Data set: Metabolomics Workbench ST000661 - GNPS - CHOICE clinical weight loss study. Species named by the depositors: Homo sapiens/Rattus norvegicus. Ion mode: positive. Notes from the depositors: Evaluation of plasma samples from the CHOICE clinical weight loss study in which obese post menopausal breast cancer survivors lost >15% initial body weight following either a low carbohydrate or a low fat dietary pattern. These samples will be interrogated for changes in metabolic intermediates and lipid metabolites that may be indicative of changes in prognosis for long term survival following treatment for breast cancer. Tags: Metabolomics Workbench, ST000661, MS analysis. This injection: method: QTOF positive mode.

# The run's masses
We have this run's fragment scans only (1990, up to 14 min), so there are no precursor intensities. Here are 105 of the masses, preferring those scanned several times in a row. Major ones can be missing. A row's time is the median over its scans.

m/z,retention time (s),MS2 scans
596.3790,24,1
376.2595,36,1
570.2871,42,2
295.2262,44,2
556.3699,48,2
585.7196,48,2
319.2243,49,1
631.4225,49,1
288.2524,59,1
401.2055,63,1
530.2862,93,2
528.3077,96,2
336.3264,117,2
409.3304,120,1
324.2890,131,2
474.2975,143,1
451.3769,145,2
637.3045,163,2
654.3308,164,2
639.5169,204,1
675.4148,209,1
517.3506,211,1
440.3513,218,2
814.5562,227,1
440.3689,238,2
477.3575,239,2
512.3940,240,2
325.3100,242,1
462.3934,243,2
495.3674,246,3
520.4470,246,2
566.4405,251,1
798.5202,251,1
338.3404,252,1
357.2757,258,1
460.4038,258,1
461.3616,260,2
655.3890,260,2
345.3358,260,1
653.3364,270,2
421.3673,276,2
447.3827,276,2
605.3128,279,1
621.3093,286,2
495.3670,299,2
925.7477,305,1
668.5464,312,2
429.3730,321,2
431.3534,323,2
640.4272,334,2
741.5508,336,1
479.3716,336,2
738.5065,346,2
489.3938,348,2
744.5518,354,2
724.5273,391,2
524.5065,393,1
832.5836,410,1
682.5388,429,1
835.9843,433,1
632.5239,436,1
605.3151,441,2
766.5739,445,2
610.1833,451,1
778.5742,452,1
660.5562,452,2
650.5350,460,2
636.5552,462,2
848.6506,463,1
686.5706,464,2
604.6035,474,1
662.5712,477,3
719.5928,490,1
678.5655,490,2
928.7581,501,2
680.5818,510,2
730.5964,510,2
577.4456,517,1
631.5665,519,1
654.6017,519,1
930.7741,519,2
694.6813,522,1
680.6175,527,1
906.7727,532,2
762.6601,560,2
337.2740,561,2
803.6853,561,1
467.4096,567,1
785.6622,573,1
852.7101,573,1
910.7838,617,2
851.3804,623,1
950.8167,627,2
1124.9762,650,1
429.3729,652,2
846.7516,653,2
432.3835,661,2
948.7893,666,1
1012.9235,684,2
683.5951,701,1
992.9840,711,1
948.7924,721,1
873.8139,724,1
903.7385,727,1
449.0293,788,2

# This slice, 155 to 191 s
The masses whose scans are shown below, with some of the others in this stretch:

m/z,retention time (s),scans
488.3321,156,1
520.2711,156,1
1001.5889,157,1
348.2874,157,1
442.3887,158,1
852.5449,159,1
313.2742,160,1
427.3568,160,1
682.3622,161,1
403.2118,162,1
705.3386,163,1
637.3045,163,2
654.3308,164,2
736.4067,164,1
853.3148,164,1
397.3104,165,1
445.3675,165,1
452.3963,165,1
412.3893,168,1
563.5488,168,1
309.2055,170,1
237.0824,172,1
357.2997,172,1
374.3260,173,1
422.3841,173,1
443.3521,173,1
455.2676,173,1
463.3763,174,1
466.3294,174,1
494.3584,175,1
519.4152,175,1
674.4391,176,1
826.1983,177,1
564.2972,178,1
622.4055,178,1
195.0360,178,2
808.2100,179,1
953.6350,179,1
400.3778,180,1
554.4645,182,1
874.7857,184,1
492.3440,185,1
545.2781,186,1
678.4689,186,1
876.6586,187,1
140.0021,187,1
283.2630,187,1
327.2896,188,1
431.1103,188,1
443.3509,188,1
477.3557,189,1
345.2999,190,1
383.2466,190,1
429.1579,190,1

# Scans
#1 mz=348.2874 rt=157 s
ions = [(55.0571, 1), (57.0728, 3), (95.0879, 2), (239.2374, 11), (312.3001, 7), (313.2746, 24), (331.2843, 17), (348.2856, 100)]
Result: Likely the lipid NAE 18:1 (C20H39NO2, [M+Na]+). Another ion of the same compound would help confirm this. Confidence 0.80.
Fragment ions:
- m/z 239.2374 C16H31O+
- m/z 348.2856 C20H39NNaO2+ precursor

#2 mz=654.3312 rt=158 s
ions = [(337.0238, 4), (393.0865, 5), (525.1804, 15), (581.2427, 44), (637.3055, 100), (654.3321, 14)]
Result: [M+NH4]+ of C33H50O8P2; best candidate, uncertain: CC(C)(C)c1ccc(OP2(=O)OCC3(CO2)COP(=O)(Oc2ccc(C(C)(C)C)cc2C(C)(C)C)OC3)c(C(C)(C)C)c1. Confidence 0.63.
Structure candidates for C33H50O8P2 [M+NH4]+, most likely first:
- 0.63 CC(C)(C)c1ccc(OP2(=O)OCC3(CO2)COP(=O)(Oc2ccc(C(C)(C)C)cc2C(C)(C)C)OC3)c(C(C)(C)C)c1
- 0.37 none of these
Fragment ions:
- m/z 337.0238 C11H15O8P2+
- m/z 393.0865 C15H23O8P2+
- m/z 525.1804 C25H35O8P2+
- m/z 581.2427 C29H43O8P2+ (C4H11N lost)
- m/z 637.3055 C33H51O8P2+ (NH3 lost)
- m/z 654.3321 C33H54NO8P2+ precursor

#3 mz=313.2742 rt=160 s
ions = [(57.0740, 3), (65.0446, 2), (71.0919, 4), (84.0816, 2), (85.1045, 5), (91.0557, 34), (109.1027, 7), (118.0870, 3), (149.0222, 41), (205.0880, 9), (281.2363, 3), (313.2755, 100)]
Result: Small ions: 84.0816 C5H10N+.

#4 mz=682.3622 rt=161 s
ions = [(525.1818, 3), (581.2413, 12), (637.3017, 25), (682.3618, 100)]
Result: Tentative formulas, best first: C35H56NO10S+, score 0.31.

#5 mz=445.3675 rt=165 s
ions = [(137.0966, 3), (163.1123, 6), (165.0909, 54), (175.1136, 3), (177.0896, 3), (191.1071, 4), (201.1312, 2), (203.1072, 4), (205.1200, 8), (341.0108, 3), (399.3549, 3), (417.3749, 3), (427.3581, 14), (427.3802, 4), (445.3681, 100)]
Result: C29H49O3+; most likely C29H48O3 as [M+H]+. No structure assigned. Confidence 0.71.
Structure candidates for C29H48O3 [M+H]+, most likely first:
- 0.09 Cc1c(C)c2c(c(C)c1O)CC(=O)C(C)(CCCC(C)CCCC(C)CCCC(C)C)O2
- 0.07 Cc1c(C)c2c(c(C)c1O)CCC(C)(CCCC(C)CCCC(C)CCCC1(C)CO1)O2 (in silico)
- 0.03 Cc1c(C)c2c(c(C)c1O)CCC(C)(CCCC(C)CCCC(C)CCC1OC1(C)C)O2 (in silico)
- 0.81 none of these
Fragment ions:
- m/z 137.0966 C9H13O+
- m/z 163.1123 C11H15O+
- m/z 165.0909 C10H13O2+
- m/z 191.1071 C12H15O2+
- m/z 203.1072 C13H15O2+
- m/z 417.3749 C28H49O2+ (CO lost)
- m/z 427.3581 C29H47O2+ (H2O lost)
- m/z 445.3681 C29H49O3+ precursor

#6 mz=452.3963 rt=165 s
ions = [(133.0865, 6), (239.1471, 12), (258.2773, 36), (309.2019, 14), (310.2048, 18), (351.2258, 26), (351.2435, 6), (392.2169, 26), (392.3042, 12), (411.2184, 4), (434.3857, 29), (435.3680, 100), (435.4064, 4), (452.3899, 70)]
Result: Losses from the precursor: H2O to 434.3857. Small ions: 133.0865 C6H13O3+.

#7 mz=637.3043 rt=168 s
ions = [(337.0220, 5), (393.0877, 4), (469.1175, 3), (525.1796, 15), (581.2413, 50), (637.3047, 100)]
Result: Elutes with scan 2, and together they fit one molecule, C33H50O8P2, as [M+NH4]+ there and [M+H]+ here. The ion is then C33H51O8P2+.
Fragment ions:
- m/z 393.0877 C15H23O8P2+
- m/z 469.1175 C21H27O8P2+
- m/z 525.1796 C25H35O8P2+
- m/z 581.2413 C29H43O8P2+ (C4H8 lost)
- m/z 637.3047 C33H51O8P2+ precursor

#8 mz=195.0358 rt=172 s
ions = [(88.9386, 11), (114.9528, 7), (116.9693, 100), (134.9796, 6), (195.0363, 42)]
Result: Reads as inorganic or metal-containing ion. Confidence 0.80.

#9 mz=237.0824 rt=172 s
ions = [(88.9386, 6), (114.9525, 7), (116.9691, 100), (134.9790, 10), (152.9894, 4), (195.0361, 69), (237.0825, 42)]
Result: Reads as inorganic or metal-containing ion. Confidence 0.93.

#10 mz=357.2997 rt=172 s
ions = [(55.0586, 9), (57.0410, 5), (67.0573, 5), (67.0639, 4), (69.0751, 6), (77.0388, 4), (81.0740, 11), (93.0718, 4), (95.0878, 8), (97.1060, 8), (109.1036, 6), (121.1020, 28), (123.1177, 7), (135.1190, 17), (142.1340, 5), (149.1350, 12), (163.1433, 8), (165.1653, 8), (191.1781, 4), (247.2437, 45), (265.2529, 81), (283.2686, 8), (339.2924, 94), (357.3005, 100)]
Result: Composition C21H41O4+; not identified further. A better scan would help confirm this. Confidence 0.98.
Fragment ions:
- m/z 77.0388 C6H5+
- m/z 121.1020 C9H13+
- m/z 123.1177 C9H15+
- m/z 247.2437 C18H31+
- m/z 265.2529 C18H33O+ (C3H8O3 lost)
- m/z 357.3005 C21H41O4+ precursor

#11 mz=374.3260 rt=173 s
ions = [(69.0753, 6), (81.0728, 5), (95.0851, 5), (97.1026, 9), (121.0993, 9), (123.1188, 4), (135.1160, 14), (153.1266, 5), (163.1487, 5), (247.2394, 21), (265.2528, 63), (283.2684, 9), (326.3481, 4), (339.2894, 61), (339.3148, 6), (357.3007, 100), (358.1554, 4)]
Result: Likely the lipid MG 18:1 (C21H40O4, [M+NH4]+). Confidence 0.90.
Fragment ions:
- m/z 95.0851 C7H11+
- m/z 163.1487 C12H19+
- m/z 265.2528 C18H33O+
- m/z 339.2894 C21H39O3+ (H2O + NH3 lost)
- m/z 357.3007 C21H41O4+ (NH3 lost)

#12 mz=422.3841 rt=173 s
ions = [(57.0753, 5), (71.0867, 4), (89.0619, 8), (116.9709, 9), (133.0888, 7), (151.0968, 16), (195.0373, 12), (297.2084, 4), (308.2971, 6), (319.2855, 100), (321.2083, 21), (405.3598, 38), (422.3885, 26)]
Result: Losses from the precursor: NH3 to 405.3598.

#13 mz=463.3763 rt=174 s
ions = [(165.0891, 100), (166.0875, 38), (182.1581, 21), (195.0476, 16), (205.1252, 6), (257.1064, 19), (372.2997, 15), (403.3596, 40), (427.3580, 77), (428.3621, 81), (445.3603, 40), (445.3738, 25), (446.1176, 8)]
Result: Losses from the precursor: 2 H2O to 427.3580. Small ions: 166.0875 C9H12NO2+.

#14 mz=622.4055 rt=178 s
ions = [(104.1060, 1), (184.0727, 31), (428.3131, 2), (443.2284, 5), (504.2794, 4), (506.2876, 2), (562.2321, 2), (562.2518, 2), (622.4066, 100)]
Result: C31H61NO9P+; most likely C31H60NO9P as [M+H]+. No structure assigned. Confidence 0.74.
Fragment ions:
- m/z 184.0727 C5H15NO4P+
- m/z 428.3131 C20H47NO6P+
- m/z 506.2876 C24H45NO8P+
- m/z 622.4066 C31H61NO9P+ precursor

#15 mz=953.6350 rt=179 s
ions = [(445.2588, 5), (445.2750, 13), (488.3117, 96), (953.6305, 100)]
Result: A weak lead: LPE O-18:1, C23H48NO6P, [2M+Na]+. Another ion of the same compound would help confirm this. Confidence 0.53.

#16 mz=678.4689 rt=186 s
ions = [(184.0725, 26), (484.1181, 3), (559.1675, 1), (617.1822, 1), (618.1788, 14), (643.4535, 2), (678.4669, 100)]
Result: Best ion formula, uncertain: C35H69NO9P+. Confidence 0.85.

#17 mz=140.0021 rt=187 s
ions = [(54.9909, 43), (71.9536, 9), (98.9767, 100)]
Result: Reads as inorganic or metal-containing ion. Confidence 0.80.

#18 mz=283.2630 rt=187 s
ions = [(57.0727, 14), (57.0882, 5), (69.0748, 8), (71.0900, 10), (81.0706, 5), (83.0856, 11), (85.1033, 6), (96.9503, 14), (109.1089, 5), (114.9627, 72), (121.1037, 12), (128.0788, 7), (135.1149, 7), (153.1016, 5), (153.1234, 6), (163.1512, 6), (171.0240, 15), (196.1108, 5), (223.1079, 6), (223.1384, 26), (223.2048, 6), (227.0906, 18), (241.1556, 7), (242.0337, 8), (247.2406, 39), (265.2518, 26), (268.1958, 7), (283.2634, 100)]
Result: Best ion formula, uncertain: C18H35O2+.

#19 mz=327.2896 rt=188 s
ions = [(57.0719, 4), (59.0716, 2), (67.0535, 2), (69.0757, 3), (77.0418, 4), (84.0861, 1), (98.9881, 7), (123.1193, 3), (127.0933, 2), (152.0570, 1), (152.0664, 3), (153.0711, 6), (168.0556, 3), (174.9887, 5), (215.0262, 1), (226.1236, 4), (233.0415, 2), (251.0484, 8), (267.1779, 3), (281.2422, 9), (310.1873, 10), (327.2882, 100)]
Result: Best ion formula, uncertain: C20H39O3+. A better scan would help confirm this.

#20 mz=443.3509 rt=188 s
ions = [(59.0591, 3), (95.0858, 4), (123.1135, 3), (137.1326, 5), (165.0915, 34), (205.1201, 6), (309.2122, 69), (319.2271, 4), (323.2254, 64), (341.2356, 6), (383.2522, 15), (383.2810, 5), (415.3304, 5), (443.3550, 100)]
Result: Best ion formula, uncertain: C29H47O3+. Another ion of the same compound would help confirm this.

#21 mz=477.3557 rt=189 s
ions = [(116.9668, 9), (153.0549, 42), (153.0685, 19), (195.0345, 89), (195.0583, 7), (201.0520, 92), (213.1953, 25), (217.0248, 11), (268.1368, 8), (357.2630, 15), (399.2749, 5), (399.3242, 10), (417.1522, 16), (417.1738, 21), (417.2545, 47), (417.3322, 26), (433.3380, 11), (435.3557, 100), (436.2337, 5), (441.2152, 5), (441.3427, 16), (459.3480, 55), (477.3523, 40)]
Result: Best ion formula, uncertain: C29H49O5+. May be an in-source fragment.

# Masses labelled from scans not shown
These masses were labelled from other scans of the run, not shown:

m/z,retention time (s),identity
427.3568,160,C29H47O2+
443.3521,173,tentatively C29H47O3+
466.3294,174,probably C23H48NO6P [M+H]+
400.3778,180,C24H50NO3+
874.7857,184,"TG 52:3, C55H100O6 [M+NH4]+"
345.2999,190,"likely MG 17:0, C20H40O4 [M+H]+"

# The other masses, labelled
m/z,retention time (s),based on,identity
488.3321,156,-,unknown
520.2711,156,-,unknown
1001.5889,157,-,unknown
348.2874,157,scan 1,"likely NAE 18:1, C20H39NO2 [M+Na]+"
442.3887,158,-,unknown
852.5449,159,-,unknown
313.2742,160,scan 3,unknown
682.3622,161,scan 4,unknown
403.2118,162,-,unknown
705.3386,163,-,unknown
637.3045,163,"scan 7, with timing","probably [M+H]+ of the molecule that gives 654.3308 (C33H50O8P2), usually a lab contaminant"
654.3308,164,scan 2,"tentatively CC(C)(C)c1ccc(OP2(=O)OCC3(CO2)COP(=O)(Oc2ccc(C(C)(C)C)cc2C(C)(C)C)OC3)c(C(C)(C)C)c1, C33H50O8P2 [M+NH4]+, usually a lab contaminant"
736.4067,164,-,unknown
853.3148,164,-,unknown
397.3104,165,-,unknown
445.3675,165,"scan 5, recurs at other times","probably C29H48O3 [M+H]+ (perhaps background, or a peak's tail)"
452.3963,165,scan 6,unknown
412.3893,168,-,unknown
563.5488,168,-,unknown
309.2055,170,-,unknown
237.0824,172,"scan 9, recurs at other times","probably an inorganic or metal-containing ion (perhaps background, or a peak's tail)"
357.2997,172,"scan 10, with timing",probably [M+H]+ of the molecule that gives 374.3260 (likely MG 18:1)
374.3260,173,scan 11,"likely MG 18:1, C21H40O4 [M+NH4]+"
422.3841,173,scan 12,unknown
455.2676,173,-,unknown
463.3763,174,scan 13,unknown
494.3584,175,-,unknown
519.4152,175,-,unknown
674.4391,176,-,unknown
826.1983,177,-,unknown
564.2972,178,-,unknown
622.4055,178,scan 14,probably C31H60NO9P [M+H]+
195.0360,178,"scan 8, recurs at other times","probably an inorganic or metal-containing ion (perhaps background, or a peak's tail)"
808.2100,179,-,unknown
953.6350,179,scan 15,"tentatively LPE O-18:1, C23H48NO6P [2M+Na]+"
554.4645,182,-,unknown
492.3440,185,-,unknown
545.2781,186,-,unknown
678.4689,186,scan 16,tentatively C35H69NO9P+
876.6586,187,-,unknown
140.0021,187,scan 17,probably an inorganic or metal-containing ion
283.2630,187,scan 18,tentatively C18H35O2+
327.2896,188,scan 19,tentatively C20H39O3+
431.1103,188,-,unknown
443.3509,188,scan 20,tentatively C29H47O3+
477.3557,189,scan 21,tentatively C29H49O5+
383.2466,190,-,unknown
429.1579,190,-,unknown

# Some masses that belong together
- At 164 s, 2 masses probably come from one molecule, tentatively CC(C)(C)c1ccc(OP2(=O)OCC3(CO2)COP(=O)(Oc2ccc(C(C)(C)C)cc2C(C)(C)C)OC3)c(C(C)(C)C)c1 (C33H50O8P2), usually a lab contaminant: 654.3308 [M+NH4]+ and 637.3045 [M+H]+.
- At 173 s, 2 masses probably come from one molecule, likely MG 18:1 (C21H40O4): 374.3260 [M+NH4]+ and 357.2997 [M+H]+.